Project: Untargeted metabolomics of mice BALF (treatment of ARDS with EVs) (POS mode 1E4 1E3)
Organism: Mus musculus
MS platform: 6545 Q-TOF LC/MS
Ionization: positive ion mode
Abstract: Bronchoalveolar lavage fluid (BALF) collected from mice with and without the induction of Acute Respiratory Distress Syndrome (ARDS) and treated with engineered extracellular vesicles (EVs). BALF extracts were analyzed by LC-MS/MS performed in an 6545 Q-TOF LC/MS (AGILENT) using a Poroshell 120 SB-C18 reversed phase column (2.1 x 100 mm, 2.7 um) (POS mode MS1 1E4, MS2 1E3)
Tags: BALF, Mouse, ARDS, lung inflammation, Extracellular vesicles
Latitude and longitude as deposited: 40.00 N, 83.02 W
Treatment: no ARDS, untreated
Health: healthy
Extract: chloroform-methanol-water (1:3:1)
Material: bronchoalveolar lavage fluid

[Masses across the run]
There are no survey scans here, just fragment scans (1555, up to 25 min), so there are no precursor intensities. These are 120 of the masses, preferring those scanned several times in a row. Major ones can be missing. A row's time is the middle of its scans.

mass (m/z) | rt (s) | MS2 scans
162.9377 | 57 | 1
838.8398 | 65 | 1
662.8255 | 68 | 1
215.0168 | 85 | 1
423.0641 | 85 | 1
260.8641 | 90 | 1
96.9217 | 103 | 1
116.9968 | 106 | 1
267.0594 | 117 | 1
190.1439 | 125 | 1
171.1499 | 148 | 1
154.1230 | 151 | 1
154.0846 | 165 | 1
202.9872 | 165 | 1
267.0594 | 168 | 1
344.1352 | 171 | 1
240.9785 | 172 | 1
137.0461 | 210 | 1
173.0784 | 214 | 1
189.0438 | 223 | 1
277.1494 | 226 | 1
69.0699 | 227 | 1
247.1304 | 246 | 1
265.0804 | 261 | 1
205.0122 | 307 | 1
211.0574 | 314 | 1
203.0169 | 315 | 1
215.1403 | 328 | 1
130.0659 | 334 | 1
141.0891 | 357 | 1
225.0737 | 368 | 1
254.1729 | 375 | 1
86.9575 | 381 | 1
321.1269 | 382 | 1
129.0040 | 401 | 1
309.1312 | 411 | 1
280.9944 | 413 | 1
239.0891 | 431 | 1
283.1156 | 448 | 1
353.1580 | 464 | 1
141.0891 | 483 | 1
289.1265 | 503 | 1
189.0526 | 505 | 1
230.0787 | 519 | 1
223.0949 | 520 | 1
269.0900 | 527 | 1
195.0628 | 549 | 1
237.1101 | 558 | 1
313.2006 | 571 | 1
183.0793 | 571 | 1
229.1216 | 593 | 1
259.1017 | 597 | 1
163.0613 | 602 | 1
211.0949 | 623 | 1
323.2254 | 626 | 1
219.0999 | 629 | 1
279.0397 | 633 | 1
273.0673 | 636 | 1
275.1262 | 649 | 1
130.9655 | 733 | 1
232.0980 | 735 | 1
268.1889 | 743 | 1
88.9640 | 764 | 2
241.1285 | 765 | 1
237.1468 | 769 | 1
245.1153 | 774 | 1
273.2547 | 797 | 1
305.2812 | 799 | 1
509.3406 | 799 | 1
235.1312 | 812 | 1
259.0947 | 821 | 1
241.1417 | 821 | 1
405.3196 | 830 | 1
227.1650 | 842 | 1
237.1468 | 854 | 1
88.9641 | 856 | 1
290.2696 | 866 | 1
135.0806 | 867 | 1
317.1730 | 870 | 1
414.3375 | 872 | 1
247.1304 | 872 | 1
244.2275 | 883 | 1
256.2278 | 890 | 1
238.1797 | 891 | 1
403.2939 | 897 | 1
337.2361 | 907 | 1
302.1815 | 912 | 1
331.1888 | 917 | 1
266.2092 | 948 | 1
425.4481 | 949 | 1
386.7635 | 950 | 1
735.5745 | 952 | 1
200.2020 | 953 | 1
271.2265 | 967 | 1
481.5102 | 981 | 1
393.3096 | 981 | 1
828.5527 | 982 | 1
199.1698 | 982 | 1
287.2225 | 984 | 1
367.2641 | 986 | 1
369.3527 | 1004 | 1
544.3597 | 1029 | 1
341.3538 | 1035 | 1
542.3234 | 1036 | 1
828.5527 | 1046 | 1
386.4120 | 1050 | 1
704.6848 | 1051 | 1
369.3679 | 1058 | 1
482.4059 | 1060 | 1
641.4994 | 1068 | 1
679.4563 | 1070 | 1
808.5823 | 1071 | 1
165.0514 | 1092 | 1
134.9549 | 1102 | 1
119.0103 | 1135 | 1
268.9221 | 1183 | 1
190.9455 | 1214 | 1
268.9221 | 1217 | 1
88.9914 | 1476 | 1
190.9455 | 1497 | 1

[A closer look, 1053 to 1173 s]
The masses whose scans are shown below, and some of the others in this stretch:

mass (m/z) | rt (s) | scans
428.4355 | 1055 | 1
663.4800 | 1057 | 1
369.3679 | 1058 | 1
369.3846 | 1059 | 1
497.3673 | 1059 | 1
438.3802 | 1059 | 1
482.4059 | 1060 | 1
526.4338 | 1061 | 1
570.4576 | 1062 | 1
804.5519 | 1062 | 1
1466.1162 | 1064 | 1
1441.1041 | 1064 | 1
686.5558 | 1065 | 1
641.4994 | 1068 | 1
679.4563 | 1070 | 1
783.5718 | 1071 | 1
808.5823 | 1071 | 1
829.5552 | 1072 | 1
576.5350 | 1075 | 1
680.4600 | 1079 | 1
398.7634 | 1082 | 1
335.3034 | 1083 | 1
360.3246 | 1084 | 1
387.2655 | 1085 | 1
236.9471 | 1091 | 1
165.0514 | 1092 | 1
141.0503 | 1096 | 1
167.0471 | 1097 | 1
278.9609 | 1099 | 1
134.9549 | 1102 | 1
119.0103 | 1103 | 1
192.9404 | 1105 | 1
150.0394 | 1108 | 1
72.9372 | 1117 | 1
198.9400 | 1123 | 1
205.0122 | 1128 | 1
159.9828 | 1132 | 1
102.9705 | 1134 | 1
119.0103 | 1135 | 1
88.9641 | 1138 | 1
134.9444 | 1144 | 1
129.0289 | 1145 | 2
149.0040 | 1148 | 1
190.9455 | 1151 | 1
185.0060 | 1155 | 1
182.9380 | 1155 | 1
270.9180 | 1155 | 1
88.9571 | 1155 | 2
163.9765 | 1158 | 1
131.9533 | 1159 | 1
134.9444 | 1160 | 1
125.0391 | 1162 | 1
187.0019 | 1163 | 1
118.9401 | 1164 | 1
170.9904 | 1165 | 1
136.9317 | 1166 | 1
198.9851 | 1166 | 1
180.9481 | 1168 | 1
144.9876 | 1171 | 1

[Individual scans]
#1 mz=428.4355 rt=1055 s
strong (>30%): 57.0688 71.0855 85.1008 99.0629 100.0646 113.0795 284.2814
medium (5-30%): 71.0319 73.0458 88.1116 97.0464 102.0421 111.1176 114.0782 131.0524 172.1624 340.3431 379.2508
No formula scored well. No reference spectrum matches.

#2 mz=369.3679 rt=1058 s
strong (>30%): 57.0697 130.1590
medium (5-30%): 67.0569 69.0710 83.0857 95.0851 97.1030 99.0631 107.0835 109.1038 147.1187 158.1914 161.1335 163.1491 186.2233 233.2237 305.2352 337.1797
No formula scored well. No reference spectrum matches.

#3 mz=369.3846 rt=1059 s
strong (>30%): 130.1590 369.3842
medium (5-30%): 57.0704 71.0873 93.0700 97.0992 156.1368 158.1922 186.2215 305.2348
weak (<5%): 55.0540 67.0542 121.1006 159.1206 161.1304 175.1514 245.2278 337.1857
Likely formula C23H48N2O ([M+H]+, ion C23H49N2O+). (p = 0.87). Class: Organic carbonic acids and derivatives. A better scan would help confirm this.
Peak formulas, by exact mass:
  369.3842: precursor
  186.2215: C12H28N+
  130.1590: C8H20N+
  121.1006: C9H13+
  93.0700: C7H9+
  67.0542: C5H7+
  57.0704: C4H9+
  55.0540: C4H7+
Possible structures for C23H48N2O [M+H]+ (probability):
  1-decyl-3-dodecylurea, CCCCCCCCCCCCNC(=O)NCCCCCCCCCC (0.21)
  1-octyl-3-tetradecylurea, CCCCCCCCCCCCCCNC(=O)NCCCCCCCC (0.08)
  other (0.71)

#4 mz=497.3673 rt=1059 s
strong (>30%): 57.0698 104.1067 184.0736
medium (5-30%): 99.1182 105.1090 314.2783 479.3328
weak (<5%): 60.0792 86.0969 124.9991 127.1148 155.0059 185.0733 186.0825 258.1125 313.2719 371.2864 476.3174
No formula scored well. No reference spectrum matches.

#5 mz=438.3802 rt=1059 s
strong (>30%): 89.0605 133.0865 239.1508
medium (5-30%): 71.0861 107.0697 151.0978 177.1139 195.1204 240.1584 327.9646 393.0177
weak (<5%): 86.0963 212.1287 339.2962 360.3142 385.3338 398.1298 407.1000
Likely formula C23H48O6 ([M+NH4]+, ion C23H52NO6+). (p = 0.91). Class: Organooxygen compounds. A better scan would help confirm this.
Peak formulas, by exact mass:
  107.0697: C4H11O3+
  71.0861: C5H11+
Possible structures for C23H48O6 [M+NH4]+ (probability):
  2-[2-[2-[2-(2-tridecoxyethoxy)ethoxy]ethoxy]ethoxy]ethanol, CCCCCCCCCCCCCOCCOCCOCCOCCOCCO (0.19)
  CCCCCCCCCCCC(C)OCCOCCOCCOCCOCCO (in silico) (0.05)
  other (0.76)

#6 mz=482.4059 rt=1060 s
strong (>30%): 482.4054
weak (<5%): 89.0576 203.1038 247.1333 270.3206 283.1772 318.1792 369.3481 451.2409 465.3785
The ion is C25H56NO7+. A better scan would help confirm this.

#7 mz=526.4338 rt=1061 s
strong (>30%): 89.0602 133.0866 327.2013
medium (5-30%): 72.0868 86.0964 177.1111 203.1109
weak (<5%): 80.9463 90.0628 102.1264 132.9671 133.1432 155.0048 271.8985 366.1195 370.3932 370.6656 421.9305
Tentatively CCCCCCCCCCCCCOCCOCCOCCOCCOCCOCCOCCO or a related isomer (C27H56O8, [M+NH4]+). (p = 0.65). Class: Organooxygen compounds. A better scan would help confirm this.
Peak formulas, by exact mass:
  327.2013: C14H31O8+

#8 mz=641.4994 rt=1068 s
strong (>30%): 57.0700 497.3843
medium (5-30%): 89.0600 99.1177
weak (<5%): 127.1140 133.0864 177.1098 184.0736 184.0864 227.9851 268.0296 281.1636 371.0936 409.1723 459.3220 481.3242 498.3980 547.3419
Tentatively CCCCC(CC)C(=O)OCC(COC(=O)C(CC)CCCC)(COC(=O)C(CC)CCCC)COC(=O)C(CC)CCCC or a related isomer (C37H68O8, [M+H]+). (p = 0.50). Class: Carboxylic acids and derivatives.
Peak formulas, by exact mass:
  497.3843: C29H53O6+
  99.1177: C7H15+
  57.0700: C4H9+
Possible structures for C37H68O8 [M+H]+ (probability):
  CCCCC(CC)C(=O)OCC(COC(=O)C(CC)CCCC)(COC(=O)C(CC)CCCC)COC(=O)C(CC)CCCC (0.24)
  CCCC(CCC)C(=O)OCC(COC(=O)C(CCC)CCC)(COC(=O)C(CCC)CCC)COC(=O)C(CCC)CCC (0.09)
  [3-octanoyloxy-2,2-bis(octanoyloxymethyl)propyl] octanoate, CCCCCCCC(=O)OCC(COC(=O)CCCCCCC)(COC(=O)CCCCCCC)COC(=O)CCCCCCC (0.08)
  CCCCC(C)(C)C(=O)OCC(COC(=O)C(C)(C)CCCC)(COC(=O)C(C)(C)CCCC)COC(=O)C(C)(C)CCCC (0.04)
  CC(C)C(C(=O)OCC(COC(=O)C(C(C)C)C(C)C)(COC(=O)C(C(C)C)C(C)C)COC(=O)C(C(C)C)C(C)C)C(C)C (0.04)
  other (0.51)

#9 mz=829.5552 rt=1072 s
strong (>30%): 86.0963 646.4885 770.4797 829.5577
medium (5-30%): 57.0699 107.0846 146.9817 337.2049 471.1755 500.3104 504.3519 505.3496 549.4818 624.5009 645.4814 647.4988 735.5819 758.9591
Best ion formula, uncertain: C46H80NNaO8P+. What was isolated is the M+1 isotope of that ion. (p = 0.65)

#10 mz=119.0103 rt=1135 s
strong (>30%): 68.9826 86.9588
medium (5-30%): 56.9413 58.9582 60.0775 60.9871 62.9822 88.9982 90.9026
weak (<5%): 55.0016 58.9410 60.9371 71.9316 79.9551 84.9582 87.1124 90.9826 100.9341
Likely inorganic or metal-containing ion. (p = 0.80)

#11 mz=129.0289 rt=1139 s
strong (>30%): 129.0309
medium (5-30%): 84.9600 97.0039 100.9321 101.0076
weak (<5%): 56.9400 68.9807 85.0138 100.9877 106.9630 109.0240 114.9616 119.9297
Likely inorganic or metal-containing ion. (p = 0.80)

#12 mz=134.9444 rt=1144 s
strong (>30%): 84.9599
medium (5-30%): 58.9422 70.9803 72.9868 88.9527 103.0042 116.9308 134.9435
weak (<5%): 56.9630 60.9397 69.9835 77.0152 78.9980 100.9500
Likely inorganic or metal-containing ion. (p = 0.80)

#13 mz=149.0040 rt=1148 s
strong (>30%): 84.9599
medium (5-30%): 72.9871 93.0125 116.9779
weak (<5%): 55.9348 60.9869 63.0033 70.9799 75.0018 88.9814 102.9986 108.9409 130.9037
Likely inorganic or metal-containing ion. (p = 0.80)

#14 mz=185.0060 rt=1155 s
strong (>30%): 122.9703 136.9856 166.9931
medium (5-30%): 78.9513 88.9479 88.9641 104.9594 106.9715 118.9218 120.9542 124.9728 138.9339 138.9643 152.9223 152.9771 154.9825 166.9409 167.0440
Likely inorganic or metal-containing ion. (p = 0.80)

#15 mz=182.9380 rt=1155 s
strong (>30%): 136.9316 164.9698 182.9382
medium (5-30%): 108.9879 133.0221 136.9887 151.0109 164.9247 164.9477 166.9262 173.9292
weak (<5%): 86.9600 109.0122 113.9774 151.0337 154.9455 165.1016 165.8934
Best ion formula, uncertain: C5H2ClNaO2P+. A better scan would help confirm this.

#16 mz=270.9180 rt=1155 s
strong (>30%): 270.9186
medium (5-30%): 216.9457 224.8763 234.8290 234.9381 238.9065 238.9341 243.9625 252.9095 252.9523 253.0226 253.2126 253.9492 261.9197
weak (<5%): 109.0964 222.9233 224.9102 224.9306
Likely inorganic or metal-containing ion. (p = 0.65)

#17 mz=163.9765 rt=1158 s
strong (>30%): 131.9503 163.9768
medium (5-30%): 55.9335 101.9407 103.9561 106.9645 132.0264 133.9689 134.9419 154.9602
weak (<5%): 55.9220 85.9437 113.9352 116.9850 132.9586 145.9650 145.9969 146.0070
Likely inorganic or metal-containing ion. (p = 0.80)

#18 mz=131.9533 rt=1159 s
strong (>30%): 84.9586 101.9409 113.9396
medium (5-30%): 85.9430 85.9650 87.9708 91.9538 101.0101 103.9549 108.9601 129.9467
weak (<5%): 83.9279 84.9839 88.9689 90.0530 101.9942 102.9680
Likely inorganic or metal-containing ion. (p = 0.80)

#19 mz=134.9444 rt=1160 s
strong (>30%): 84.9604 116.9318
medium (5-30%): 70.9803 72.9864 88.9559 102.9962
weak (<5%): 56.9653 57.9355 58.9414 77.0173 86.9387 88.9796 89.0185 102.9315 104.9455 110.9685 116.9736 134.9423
Likely inorganic or metal-containing ion. (p = 0.80)

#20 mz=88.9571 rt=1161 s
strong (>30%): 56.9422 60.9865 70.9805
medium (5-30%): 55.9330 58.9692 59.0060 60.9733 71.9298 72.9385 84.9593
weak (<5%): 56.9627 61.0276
Likely inorganic or metal-containing ion. (p = 0.80)

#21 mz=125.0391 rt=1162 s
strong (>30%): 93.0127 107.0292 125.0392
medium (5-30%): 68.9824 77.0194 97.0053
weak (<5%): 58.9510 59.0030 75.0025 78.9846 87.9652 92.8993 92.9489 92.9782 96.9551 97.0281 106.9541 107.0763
Probably not a sample metabolite as such: aluminium adduct ion, AlC2H10O4+. (p = 0.79)

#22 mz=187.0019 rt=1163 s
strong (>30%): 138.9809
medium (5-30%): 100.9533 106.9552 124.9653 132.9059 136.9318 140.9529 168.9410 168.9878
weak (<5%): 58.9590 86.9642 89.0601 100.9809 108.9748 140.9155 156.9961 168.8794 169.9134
Likely inorganic or metal-containing ion. (p = 0.65)

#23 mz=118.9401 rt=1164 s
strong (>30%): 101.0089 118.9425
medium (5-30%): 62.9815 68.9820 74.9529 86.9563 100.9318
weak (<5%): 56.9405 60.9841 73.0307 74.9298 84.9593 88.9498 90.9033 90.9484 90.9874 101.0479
Likely inorganic or metal-containing ion. (p = 0.80)

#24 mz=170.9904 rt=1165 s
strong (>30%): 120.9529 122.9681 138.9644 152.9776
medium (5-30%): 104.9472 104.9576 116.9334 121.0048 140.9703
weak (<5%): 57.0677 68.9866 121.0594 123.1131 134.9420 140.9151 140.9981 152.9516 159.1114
Likely inorganic or metal-containing ion. (p = 0.80)

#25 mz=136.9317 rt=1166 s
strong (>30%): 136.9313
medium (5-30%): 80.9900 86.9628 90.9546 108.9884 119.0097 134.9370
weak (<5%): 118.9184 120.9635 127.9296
Likely inorganic or metal-containing ion. (p = 0.65)

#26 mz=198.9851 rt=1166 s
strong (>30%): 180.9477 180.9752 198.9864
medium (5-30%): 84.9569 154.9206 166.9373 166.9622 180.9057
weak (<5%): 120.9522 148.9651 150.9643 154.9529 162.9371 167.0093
Likely inorganic or metal-containing ion. (p = 0.80)

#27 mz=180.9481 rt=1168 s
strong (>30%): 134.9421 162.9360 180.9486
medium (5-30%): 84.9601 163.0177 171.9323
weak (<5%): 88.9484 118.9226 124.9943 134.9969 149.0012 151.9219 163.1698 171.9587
Likely inorganic or metal-containing ion. (p = 0.80)

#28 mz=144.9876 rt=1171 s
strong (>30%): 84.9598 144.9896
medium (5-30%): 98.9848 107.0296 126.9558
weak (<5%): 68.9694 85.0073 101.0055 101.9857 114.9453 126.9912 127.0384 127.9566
Likely inorganic or metal-containing ion. (p = 0.80)

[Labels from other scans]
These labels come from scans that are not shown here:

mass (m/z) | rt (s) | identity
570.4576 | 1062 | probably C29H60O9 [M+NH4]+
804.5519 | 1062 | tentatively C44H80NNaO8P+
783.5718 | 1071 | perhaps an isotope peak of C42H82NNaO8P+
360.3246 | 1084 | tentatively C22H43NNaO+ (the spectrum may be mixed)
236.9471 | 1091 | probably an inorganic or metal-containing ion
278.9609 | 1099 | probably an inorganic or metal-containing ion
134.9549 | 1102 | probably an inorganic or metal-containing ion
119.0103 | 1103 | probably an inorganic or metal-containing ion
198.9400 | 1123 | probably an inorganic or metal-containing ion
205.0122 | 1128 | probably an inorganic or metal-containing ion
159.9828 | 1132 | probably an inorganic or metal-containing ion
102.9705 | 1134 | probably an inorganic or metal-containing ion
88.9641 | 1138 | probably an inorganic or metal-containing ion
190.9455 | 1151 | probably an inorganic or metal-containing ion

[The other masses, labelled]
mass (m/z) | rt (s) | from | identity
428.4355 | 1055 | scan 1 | unlabelled
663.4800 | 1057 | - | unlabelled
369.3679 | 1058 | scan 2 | unlabelled
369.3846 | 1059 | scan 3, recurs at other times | probably C23H48N2O [M+H]+ (perhaps background, or a peak's tail)
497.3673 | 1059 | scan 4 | unlabelled
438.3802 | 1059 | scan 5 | probably C23H48O6 [M+NH4]+
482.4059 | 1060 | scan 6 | probably C25H56NO7+
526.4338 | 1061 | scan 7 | tentatively CCCCCCCCCCCCCOCCOCCOCCOCCOCCOCCOCCO or an isomer, C27H56O8 [M+NH4]+, usually a lab contaminant
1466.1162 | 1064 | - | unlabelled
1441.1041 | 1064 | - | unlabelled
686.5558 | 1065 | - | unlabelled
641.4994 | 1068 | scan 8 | tentatively CCCCC(CC)C(=O)OCC(COC(=O)C(CC)CCCC)(COC(=O)C(CC)CCCC)COC(=O)C(CC)CCCC or an isomer, C37H68O8 [M+H]+, usually a lab contaminant
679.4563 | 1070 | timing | probably [M+K]+ of the molecule that gives 641.4994 (C37H68O8), usually a lab contaminant
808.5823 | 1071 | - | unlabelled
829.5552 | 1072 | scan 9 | perhaps an isotope peak of C46H80NNaO8P+
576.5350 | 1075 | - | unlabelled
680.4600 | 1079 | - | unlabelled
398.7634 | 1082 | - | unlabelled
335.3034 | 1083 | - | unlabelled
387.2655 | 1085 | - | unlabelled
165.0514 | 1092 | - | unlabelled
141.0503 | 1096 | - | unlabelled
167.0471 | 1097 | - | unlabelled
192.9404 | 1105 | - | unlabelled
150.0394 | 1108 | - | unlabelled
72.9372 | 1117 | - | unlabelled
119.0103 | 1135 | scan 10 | probably an inorganic or metal-containing ion
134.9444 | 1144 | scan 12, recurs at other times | probably an inorganic or metal-containing ion (perhaps background, or a peak's tail)
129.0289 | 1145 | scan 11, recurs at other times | probably an inorganic or metal-containing ion (perhaps background, or a peak's tail)
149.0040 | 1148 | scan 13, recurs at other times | probably an inorganic or metal-containing ion (perhaps background, or a peak's tail)
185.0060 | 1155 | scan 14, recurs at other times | probably an inorganic or metal-containing ion (perhaps background, or a peak's tail)
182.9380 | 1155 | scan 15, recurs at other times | tentatively C5H2ClNaO2P+ (perhaps background, or a peak's tail)
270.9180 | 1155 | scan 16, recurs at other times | probably an inorganic or metal-containing ion (perhaps background, or a peak's tail)
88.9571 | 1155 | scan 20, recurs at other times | probably an inorganic or metal-containing ion (perhaps background, or a peak's tail)
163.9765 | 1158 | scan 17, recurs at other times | probably an inorganic or metal-containing ion (perhaps background, or a peak's tail)
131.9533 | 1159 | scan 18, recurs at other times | probably an inorganic or metal-containing ion (perhaps background, or a peak's tail)
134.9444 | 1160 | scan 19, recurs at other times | probably an inorganic or metal-containing ion (perhaps background, or a peak's tail)
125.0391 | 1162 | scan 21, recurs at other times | probably an aluminium adduct ion (perhaps background, or a peak's tail)
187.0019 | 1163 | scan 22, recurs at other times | probably an inorganic or metal-containing ion (perhaps background, or a peak's tail)
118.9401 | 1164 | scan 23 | probably an inorganic or metal-containing ion
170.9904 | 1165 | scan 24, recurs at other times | probably an inorganic or metal-containing ion (perhaps background, or a peak's tail)
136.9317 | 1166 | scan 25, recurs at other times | probably an inorganic or metal-containing ion (perhaps background, or a peak's tail)
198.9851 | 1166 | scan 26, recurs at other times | probably an inorganic or metal-containing ion (perhaps background, or a peak's tail)
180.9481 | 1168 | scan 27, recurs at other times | probably an inorganic or metal-containing ion (perhaps background, or a peak's tail)
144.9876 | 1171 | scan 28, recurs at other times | probably an inorganic or metal-containing ion (perhaps background, or a peak's tail)

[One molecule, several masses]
- At 1068 s, 2 masses probably come from one molecule, tentatively CCCCC(CC)C(=O)OCC(COC(=O)C(CC)CCCC)(COC(=O)C(CC)CCCC)COC(=O)C(CC)CCCC or an isomer (C37H68O8), usually a lab contaminant: 641.4994 [M+H]+ and 679.4563 [M+K]+.